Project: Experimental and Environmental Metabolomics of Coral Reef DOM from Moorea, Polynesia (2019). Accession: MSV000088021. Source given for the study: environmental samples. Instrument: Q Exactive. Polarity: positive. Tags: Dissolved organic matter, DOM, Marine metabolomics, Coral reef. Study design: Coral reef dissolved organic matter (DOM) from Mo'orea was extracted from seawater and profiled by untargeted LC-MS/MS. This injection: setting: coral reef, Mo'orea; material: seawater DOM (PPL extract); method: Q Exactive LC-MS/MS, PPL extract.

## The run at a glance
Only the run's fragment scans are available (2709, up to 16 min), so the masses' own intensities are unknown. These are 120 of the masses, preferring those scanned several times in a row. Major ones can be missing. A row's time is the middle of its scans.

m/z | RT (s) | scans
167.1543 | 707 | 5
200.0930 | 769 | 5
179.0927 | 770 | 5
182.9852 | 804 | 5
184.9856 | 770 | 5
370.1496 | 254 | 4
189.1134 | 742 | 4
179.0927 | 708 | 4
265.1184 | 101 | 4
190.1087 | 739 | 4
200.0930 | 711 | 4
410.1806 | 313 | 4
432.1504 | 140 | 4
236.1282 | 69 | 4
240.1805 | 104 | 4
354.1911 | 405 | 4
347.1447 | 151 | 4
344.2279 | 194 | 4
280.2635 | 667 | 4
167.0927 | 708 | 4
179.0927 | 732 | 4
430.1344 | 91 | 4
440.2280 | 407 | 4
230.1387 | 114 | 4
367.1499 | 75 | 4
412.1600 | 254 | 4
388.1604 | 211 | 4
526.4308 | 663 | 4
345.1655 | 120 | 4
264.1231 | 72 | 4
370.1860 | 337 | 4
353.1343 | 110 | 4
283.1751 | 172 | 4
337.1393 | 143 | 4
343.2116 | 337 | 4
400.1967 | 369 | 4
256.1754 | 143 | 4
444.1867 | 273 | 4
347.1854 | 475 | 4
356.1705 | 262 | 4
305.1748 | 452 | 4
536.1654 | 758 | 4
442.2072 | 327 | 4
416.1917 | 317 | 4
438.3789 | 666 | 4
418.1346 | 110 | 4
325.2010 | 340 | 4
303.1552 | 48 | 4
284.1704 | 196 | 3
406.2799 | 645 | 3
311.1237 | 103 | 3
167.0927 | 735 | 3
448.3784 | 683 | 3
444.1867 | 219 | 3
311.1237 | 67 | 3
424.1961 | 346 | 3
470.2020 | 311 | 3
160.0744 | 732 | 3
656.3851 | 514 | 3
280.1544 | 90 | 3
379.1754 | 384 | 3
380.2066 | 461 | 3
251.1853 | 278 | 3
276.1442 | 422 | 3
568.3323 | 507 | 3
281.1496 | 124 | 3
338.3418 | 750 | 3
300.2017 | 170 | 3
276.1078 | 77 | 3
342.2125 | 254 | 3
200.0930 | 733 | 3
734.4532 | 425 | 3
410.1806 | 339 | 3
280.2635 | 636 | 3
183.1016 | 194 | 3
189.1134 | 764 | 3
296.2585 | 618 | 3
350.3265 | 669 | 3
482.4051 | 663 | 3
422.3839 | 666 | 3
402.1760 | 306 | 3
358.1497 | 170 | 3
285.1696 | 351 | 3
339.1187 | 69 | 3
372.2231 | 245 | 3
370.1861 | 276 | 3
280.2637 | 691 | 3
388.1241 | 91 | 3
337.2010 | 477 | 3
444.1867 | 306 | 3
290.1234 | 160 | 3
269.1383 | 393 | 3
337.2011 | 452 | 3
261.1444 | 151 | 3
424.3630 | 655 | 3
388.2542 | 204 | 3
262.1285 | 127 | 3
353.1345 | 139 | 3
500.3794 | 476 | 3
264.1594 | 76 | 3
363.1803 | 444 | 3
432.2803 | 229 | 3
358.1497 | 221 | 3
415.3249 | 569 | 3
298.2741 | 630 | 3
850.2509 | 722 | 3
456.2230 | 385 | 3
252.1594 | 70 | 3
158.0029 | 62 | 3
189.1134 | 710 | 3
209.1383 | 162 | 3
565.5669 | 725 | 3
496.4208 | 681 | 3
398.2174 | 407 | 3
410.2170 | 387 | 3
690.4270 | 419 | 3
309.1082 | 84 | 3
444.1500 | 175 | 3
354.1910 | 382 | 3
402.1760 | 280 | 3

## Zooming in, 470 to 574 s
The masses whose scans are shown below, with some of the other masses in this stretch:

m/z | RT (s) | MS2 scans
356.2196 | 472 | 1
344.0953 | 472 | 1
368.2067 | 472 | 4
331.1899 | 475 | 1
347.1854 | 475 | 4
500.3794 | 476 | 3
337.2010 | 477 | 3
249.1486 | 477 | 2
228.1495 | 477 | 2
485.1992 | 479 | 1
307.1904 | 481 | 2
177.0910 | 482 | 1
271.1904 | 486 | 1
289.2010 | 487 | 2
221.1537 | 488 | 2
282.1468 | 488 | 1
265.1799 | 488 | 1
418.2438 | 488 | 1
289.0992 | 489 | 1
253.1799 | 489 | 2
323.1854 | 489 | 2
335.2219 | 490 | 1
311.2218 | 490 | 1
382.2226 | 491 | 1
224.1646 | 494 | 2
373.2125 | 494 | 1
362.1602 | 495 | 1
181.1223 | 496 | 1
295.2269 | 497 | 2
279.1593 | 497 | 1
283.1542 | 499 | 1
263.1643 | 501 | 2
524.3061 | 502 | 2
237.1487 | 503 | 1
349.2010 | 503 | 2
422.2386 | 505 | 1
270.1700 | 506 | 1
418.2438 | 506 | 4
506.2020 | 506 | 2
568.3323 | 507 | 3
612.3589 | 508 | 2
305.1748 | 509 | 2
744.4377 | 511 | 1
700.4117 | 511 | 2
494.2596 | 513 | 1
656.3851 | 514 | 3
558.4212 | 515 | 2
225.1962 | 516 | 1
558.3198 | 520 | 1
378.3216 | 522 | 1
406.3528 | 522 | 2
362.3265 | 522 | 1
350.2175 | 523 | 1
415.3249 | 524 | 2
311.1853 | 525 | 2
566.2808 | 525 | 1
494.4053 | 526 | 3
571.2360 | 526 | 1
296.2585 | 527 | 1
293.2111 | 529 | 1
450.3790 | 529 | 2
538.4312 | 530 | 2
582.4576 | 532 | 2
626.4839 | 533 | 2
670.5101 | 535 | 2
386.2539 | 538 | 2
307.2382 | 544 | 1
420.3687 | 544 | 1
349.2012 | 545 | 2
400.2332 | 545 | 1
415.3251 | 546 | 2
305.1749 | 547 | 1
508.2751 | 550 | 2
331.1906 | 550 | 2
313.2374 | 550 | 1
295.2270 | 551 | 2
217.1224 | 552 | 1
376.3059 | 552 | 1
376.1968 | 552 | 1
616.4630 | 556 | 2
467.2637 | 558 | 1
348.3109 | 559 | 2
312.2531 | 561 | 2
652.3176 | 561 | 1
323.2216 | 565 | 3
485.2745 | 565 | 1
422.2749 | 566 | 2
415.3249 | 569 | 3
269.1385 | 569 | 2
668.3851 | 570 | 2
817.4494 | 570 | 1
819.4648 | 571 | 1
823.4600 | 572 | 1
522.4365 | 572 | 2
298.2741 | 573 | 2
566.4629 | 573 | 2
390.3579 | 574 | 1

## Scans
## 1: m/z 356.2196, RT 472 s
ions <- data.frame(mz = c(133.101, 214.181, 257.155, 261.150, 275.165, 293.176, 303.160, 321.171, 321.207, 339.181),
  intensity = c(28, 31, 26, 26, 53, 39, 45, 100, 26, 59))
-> Likely metal adduct ion. Confidence 0.53.

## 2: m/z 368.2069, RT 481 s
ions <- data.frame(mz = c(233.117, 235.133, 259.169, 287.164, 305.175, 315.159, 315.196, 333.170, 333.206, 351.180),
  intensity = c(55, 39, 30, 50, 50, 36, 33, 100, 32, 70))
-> Assigned ions: 351.180 C19H27O6+, 333.170 C19H25O5+, 233.117 C14H17O3+. C19H30NO6+; most likely C19H26O6 as [M+NH4]+. No structure assigned. Confidence 0.94.

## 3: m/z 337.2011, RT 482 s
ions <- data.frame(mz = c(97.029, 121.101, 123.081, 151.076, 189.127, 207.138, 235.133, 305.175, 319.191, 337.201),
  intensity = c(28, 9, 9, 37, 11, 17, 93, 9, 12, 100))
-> Fragment formulas: 235.133 C14H19O3+, 207.138 C13H19O2+, 151.076 C9H11O2+, 97.029 C5H5O2+. Composition C19H29O5+; not identified further. Confidence 1.00.

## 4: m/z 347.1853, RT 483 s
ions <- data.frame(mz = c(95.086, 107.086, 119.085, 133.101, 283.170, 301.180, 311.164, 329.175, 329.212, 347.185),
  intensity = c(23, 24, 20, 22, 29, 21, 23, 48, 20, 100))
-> Fragments: 329.175 C20H25O4+, 283.170 C19H23O2+. Composition C20H27O5+; not identified further. Confidence 1.00.

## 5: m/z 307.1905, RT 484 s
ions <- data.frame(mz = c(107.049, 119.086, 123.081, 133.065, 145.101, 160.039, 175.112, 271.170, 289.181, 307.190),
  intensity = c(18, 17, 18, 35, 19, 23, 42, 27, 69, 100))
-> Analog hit: parthenolide | C=C1C(=O)OC2C1CCC(C)=CCCC1(C)OC21 | [M+H]+ | delta +58.0419 | +C3H6O. That gives C18H26O4 ([M+H]+). Treat the relationship as a lead only.

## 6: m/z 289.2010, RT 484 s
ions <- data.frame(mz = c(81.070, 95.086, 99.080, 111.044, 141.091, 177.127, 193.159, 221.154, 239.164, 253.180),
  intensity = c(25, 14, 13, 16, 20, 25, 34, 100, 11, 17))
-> C15H29O5+; most likely C15H28O5 as [M+H]+. No structure assigned. Confidence 1.00.

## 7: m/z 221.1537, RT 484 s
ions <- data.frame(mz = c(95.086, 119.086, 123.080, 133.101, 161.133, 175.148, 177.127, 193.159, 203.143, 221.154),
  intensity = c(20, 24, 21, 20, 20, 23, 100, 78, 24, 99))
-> Fragment formulas: 203.143 C14H19O+, 193.159 C13H21O+, 177.127 C12H17O+, 175.148 C13H19+, 123.080 C8H11O+, 119.086 C9H11+. Composition C14H21O2+; not identified further. Confidence 1.00.

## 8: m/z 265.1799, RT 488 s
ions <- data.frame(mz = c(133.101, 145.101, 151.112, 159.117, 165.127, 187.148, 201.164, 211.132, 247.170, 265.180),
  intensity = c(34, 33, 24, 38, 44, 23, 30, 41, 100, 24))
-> Assigned ions: 247.170 C16H23O2+, 211.132 C12H19O3+, 165.127 C11H17O+, 159.117 C12H15+, 145.101 C11H13+, 133.101 C10H13+. Composition C16H25O3+; not identified further. Confidence 0.99.

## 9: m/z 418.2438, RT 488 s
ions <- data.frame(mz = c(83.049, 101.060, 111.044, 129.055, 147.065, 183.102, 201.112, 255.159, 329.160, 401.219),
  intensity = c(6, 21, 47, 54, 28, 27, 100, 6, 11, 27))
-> Fragment formulas: 201.112 C10H17O4+, 183.102 C10H15O3+, 147.065 C6H11O4+, 129.055 C6H9O3+, 111.044 C6H7O2+, 101.060 C5H9O2+. Composition C20H36NO8+; not identified further. Confidence 1.00.

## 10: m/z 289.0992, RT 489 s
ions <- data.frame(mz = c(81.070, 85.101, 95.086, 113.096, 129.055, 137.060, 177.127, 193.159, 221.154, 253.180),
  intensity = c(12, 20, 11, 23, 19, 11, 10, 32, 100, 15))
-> Small ions: 137.060 C8H9O2+, 129.055 C6H9O3+, 95.086 C7H11+, 85.101 C6H13+, 81.070 C6H9+.

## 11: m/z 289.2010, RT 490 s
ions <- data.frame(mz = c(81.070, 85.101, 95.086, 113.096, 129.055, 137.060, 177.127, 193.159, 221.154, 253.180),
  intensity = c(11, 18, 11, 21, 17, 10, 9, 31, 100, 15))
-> Fragments: 221.154 C14H21O2+, 193.159 C13H21O+, 113.096 C7H13O+. C15H29O5+; most likely C15H28O5 as [M+H]+. No structure assigned. Confidence 1.00.

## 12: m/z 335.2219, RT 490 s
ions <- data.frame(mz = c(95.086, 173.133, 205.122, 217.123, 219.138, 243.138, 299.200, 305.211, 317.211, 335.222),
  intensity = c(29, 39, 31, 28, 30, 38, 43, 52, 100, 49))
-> Fragments: 317.211 C20H29O3+, 305.211 C19H29O3+, 299.200 C20H27O2+, 219.138 C14H19O2+, 205.122 C13H17O2+, 173.133 C13H17+. Composition C20H31O4+; not identified further. Confidence 1.00.

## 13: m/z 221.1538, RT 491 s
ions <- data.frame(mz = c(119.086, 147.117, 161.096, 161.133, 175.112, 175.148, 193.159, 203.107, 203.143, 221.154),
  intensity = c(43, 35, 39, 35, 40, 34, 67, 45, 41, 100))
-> Composition C14H21O2+; not identified further. Confidence 1.00.

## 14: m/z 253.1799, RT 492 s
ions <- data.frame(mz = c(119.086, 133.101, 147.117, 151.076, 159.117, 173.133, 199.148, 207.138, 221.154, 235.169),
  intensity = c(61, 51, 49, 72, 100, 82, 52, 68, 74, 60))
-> Assigned ions: 173.133 C13H17+, 159.117 C12H15+. Composition C15H25O3+; not identified further. Confidence 1.00.

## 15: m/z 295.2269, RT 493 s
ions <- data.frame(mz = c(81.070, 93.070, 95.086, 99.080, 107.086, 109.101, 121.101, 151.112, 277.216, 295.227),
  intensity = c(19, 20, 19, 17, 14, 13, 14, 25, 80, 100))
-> Fragment formulas: 277.216 C18H29O2+, 151.112 C10H15O+. Composition C18H31O3+; not identified further. Confidence 1.00.

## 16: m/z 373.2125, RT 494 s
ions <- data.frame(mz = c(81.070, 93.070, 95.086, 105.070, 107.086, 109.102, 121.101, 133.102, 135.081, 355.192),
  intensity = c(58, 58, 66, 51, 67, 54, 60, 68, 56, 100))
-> Best ion formula, uncertain: C21H29N2O4+. Another ion of the same compound would help confirm this. Confidence 0.87.

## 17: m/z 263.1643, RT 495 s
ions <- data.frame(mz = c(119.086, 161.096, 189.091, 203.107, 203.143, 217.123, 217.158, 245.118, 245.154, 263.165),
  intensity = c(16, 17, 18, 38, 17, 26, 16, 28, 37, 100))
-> Fragment formulas: 245.154 C16H21O2+, 217.123 C14H17O2+, 203.107 C13H15O2+. Composition C16H23O3+; not identified further. Confidence 1.00.

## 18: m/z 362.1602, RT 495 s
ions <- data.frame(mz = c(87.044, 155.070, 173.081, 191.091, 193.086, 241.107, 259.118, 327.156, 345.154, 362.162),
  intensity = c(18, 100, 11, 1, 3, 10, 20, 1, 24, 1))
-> Tentative formulas, best first: C19H24NO6+ 0.78. Assuming C19H24NO6+: assigned ions: 259.118 C12H19O6+, 173.081 C8H13O4+, 155.070 C8H11O3+, 87.044 C4H7O2+.

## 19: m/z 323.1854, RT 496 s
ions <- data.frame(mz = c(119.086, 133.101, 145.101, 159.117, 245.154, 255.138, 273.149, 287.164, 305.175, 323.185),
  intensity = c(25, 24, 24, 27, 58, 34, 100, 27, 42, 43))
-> Fragment formulas: 305.175 C18H25O4+, 273.149 C17H21O3+, 245.154 C16H21O2+. C18H27O5+; most likely C18H26O5 as [M+H]+. No structure assigned. Confidence 0.89.

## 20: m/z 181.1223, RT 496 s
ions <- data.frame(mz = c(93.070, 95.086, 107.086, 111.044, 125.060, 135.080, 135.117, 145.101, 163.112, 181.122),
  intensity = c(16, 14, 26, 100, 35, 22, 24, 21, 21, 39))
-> Assigned product ions: 125.060 C7H9O2+, 111.044 C6H7O2+, 107.086 C8H11+. Composition C11H17O2+; not identified further. Confidence 1.00.

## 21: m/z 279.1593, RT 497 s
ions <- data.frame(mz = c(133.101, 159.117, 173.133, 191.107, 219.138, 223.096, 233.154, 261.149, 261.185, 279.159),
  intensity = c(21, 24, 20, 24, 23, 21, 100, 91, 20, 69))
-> Assigned product ions: 261.149 C16H21O3+, 233.154 C15H21O2+, 223.096 C12H15O4+, 219.138 C14H19O2+, 191.107 C12H15O2+, 159.117 C12H15+. Level 4: C16H23O4+.

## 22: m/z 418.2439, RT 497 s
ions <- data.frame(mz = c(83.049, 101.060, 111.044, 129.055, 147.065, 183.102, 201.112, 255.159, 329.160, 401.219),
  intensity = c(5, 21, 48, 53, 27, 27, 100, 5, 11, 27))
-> Peaks explained: 201.112 C10H17O4+, 129.055 C6H9O3+. Composition C20H36NO8+; not identified further. Confidence 1.00.

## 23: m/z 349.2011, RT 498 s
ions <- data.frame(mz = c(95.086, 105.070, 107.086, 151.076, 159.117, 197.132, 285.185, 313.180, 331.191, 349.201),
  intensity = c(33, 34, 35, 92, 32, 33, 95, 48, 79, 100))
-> Fragments: 331.191 C20H27O4+, 285.185 C19H25O2+, 151.076 C9H11O2+. C20H29O5+; most likely C20H28O5 as [M+H]+. No structure assigned. Confidence 0.88.

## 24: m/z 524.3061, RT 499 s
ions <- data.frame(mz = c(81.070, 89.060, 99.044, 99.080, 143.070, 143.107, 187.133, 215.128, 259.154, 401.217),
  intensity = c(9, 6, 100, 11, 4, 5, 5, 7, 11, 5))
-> Assigned ions: 259.154 C13H23O5+, 99.044 C5H7O2+. C24H46NO11+; most likely C24H42O11 as [M+NH4]+. No structure assigned. Confidence 0.94.

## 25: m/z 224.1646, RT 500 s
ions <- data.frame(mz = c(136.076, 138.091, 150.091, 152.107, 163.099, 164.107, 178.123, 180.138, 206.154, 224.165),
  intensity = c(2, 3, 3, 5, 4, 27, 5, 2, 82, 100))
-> C13H22NO2+; most likely C13H21NO2 as [M+H]+. No structure assigned. Confidence 0.86.

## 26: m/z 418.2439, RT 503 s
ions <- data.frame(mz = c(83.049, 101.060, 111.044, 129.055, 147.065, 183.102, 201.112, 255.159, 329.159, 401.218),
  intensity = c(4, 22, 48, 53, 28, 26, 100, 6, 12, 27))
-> Composition C20H36NO8+; not identified further. Confidence 1.00.

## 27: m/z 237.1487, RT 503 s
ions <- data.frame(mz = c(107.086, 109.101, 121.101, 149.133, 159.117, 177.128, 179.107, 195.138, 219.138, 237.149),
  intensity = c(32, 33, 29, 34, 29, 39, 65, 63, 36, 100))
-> Peaks explained: 219.138 C14H19O2+, 195.138 C12H19O2+, 179.107 C11H15O2+, 177.128 C12H17O+, 149.133 C11H17+, 109.101 C8H13+. C14H21O3+; most likely C14H20O3 as [M+H]+. No structure assigned. Confidence 0.78.

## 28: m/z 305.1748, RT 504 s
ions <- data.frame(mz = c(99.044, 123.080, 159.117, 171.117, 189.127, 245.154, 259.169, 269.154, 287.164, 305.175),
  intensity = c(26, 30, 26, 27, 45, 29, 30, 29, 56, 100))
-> Fragment formulas: 287.164 C18H23O3+, 189.127 C13H17O+. Composition C18H25O4+; not identified further. Confidence 1.00.

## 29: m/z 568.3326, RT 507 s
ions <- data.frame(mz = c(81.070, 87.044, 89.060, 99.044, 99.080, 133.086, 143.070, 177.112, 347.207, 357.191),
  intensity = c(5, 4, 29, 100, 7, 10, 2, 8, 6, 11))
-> Assigned product ions: 133.086 C6H13O3+, 99.044 C5H7O2+, 89.060 C4H9O2+. C26H50NO12+; most likely C26H46O12 as [M+NH4]+. No structure assigned. Confidence 0.98.

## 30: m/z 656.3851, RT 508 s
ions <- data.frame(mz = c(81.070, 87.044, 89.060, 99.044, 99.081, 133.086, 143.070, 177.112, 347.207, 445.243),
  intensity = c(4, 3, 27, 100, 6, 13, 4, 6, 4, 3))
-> Peaks explained: 133.086 C6H13O3+, 99.044 C5H7O2+, 89.060 C4H9O2+. C30H58NO14+; most likely C30H54O14 as [M+NH4]+. No structure assigned. Confidence 0.99.

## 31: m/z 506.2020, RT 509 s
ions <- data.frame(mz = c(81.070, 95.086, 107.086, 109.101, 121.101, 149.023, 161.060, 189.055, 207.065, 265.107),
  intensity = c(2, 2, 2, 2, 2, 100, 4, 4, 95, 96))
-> Peaks explained: 265.107 C14H17O5+, 149.023 C8H5O3+. C25H32NO10+; most likely C25H28O10 as [M+NH4]+. No structure assigned. Confidence 0.96.
Candidates for C25H28O10 [M+NH4]+, with the chance of each: CC(O)COC(=O)c1ccc(C(=O)OCC(C)OC(=O)c2ccc(C(=O)OCC(C)O)cc2)cc1, p=6%; CC(O)COC(=O)c1ccccc1C(=O)OCC(C)OC(=O)c1ccccc1C(=O)OCC(C)O (in silico), p=4%; something else, p=90%

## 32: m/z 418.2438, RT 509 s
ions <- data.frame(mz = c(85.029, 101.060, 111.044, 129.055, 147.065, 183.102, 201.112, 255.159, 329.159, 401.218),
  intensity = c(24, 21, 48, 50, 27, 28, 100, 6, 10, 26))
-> Peaks explained: 201.112 C10H17O4+, 183.102 C10H15O3+, 129.055 C6H9O3+, 111.044 C6H7O2+. Composition C20H36NO8+; not identified further. Confidence 1.00.

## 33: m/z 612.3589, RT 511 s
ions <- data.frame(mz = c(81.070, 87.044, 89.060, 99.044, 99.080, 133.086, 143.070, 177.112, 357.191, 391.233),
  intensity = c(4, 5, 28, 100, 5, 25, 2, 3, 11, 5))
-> Assigned product ions: 391.233 C19H35O8+, 133.086 C6H13O3+, 99.080 C6H11O+, 99.044 C5H7O2+, 89.060 C4H9O2+, 87.044 C4H7O2+. C28H54NO13+; most likely C28H50O13 as [M+NH4]+. No structure assigned. Confidence 0.99.

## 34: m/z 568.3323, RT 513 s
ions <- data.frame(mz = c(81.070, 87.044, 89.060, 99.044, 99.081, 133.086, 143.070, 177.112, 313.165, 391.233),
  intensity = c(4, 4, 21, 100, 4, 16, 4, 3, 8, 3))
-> Fragment formulas: 133.086 C6H13O3+, 99.081 C6H11O+, 99.044 C5H7O2+, 89.060 C4H9O2+, 81.070 C6H9+. C26H50NO12+; most likely C26H46O12 as [M+NH4]+. No structure assigned. Confidence 0.95.

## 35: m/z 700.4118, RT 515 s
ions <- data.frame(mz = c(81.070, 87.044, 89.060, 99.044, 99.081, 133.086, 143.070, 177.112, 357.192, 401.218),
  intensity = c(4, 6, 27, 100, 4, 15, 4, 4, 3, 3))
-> Peaks explained: 133.086 C6H13O3+, 99.044 C5H7O2+, 89.060 C4H9O2+, 87.044 C4H7O2+. C32H62NO15+; most likely C32H58O15 as [M+NH4]+. No structure assigned. Confidence 0.99.

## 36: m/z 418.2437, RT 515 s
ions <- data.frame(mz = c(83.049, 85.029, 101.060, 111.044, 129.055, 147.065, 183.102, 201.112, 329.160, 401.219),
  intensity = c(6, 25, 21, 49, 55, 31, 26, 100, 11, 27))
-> Fragment formulas: 201.112 C10H17O4+, 183.102 C10H15O3+, 147.065 C6H11O4+, 129.055 C6H9O3+, 111.044 C6H7O2+, 85.029 C4H5O2+. Composition C20H36NO8+; not identified further. Confidence 1.00.

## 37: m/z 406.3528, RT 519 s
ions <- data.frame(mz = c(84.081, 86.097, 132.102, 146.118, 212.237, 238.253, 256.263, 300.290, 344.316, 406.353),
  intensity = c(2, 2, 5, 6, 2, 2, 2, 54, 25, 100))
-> Assigned ions: 344.316 C20H42NO3+, 300.290 C18H38NO2+, 146.118 C7H16NO2+, 132.102 C6H14NO2+. Composition C22H48NO5+; not identified further. Confidence 0.99.

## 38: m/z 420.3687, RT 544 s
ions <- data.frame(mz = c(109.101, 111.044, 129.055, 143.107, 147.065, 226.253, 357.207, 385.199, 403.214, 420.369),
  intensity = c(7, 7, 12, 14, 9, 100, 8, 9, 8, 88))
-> Small ions: 147.065 C6H11O4+, 143.107 C8H15O2+, 129.055 C6H9O3+, 111.044 C6H7O2+, 109.101 C8H13+. Tentative formulas, best first: C23H50NO5+ 0.32.

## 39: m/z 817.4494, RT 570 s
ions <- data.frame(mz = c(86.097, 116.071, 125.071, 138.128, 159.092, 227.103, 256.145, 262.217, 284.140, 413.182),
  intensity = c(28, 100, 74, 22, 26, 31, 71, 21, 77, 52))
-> Small ions: 159.092 C10H11N2+, 138.128 C9H16N+, 125.071 C6H9N2O+, 116.071 C5H10NO2+, 86.097 C5H12N+. Commonly read as 159.092 (tryptophan immonium), 86.097 (leucine or isoleucine immonium), though other structures fit.

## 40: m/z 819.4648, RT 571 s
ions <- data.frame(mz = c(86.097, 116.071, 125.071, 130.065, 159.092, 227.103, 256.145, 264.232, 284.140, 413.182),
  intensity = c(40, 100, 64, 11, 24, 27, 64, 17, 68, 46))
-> Small ions: 159.092 C10H11N2+, 130.065 C9H8N+, 125.071 C6H9N2O+, 116.071 C5H10NO2+, 86.097 C5H12N+. Commonly read as 159.092 (tryptophan immonium), 86.097 (leucine or isoleucine immonium), though other structures fit.

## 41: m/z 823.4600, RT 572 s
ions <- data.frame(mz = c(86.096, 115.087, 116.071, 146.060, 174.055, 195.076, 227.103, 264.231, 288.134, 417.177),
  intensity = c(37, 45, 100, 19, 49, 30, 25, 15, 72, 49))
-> Small ions: 116.071 C5H10NO2+, 115.087 C5H11N2O+, 86.096 C5H12N+. Commonly read as 86.096 (leucine or isoleucine immonium), though other structures fit.

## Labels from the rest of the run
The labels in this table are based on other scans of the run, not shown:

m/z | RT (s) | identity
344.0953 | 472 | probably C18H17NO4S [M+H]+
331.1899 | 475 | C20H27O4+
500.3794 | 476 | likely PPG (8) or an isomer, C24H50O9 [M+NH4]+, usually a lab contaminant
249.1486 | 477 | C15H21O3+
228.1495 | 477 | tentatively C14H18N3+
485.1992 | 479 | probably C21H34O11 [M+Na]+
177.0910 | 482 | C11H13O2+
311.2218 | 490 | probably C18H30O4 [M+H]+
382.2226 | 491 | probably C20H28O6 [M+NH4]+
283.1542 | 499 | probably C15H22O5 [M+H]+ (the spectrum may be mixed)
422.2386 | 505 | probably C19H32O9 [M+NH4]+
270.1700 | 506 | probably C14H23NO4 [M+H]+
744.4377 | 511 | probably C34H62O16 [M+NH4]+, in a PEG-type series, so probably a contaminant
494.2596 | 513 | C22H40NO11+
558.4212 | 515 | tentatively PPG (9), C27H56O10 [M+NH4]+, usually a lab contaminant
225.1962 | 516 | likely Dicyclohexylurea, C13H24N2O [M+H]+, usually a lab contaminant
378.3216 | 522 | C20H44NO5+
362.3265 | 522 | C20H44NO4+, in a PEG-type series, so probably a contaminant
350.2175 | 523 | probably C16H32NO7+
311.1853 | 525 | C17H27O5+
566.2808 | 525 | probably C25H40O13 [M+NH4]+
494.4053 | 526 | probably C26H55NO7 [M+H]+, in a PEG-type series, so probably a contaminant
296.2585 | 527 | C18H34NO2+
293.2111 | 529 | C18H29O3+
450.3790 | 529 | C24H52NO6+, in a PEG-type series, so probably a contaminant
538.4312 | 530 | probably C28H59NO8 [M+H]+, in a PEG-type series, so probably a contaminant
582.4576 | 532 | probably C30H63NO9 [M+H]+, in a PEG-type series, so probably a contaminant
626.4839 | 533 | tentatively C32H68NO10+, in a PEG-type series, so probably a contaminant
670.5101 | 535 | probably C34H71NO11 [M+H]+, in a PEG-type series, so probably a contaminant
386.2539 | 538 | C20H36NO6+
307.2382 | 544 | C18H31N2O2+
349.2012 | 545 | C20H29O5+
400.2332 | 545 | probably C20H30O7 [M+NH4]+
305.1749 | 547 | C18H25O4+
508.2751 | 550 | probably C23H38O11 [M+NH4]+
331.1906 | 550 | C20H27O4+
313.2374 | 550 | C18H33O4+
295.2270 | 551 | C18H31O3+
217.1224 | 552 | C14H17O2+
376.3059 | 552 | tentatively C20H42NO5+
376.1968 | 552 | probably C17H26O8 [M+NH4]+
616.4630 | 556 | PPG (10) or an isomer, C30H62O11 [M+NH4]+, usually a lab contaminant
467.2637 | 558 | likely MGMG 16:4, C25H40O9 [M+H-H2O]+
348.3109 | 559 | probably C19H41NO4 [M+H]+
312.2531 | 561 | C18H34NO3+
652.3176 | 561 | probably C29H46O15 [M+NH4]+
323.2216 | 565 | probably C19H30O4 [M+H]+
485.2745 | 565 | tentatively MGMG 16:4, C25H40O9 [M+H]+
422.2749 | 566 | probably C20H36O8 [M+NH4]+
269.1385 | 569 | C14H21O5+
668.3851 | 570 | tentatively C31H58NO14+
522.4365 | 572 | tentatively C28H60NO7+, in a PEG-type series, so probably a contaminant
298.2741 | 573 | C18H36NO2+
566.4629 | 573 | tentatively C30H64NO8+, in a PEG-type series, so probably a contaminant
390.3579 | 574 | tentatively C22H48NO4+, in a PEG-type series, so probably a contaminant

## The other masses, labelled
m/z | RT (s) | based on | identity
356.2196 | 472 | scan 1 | probably a metal adduct ion
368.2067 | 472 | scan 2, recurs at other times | probably C19H26O6 [M+NH4]+ (perhaps background, or a peak's tail)
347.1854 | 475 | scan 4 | C20H27O5+
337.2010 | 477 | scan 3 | C19H29O5+
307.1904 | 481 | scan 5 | probably C18H26O4 [M+H]+
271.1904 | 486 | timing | probably [M+H-H2O]+ of the molecule that gives 289.2010 (C15H28O5)
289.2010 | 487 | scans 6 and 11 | probably C15H28O5 [M+H]+
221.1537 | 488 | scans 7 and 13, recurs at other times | C14H21O2+ (perhaps background, or a peak's tail)
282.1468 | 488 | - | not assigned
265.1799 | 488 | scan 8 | C16H25O3+
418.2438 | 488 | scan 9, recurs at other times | C20H36NO8+ (perhaps background, or a peak's tail)
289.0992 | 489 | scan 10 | not assigned
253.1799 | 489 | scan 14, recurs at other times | C15H25O3+ (perhaps background, or a peak's tail)
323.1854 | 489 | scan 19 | probably C18H26O5 [M+H]+
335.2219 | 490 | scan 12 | C20H31O4+
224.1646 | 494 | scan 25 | probably C13H21NO2 [M+H]+
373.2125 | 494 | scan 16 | tentatively C21H29N2O4+
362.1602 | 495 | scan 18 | not assigned
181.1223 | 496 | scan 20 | C11H17O2+
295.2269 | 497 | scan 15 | C18H31O3+
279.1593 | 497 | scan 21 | C16H23O4+
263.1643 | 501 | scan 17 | C16H23O3+
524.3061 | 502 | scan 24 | probably C24H42O11 [M+NH4]+, in a PEG-type series, so probably a contaminant
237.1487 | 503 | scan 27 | probably C14H20O3 [M+H]+
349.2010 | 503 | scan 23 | probably C20H28O5 [M+H]+
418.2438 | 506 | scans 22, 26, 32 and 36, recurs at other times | C20H36NO8+ (perhaps background, or a peak's tail)
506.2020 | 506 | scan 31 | probably C25H28O10 [M+NH4]+
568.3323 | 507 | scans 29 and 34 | probably C26H46O12 [M+NH4]+, in a PEG-type series, so probably a contaminant
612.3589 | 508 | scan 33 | probably C28H50O13 [M+NH4]+, in a PEG-type series, so probably a contaminant
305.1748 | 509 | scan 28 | C18H25O4+
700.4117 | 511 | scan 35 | probably C32H58O15 [M+NH4]+, in a PEG-type series, so probably a contaminant
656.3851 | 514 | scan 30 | probably C30H54O14 [M+NH4]+, in a PEG-type series, so probably a contaminant
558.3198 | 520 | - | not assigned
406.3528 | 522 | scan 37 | C22H48NO5+, in a PEG-type series, so probably a contaminant
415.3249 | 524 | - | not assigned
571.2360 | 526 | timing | probably [M+Na]+ of the molecule that gives 566.2808 (C25H40O13)
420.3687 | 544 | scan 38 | not assigned
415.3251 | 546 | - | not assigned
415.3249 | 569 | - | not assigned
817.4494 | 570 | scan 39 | not assigned
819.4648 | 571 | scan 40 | not assigned
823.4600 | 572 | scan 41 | not assigned

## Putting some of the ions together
- At 487 s, 2 masses probably come from one molecule, C15H28O5: 289.2010 [M+H]+ and 271.1904 [M+H-H2O]+.
- At 525 s, 2 masses probably come from one molecule, C25H40O13: 566.2808 [M+NH4]+ and 571.2360 [M+Na]+.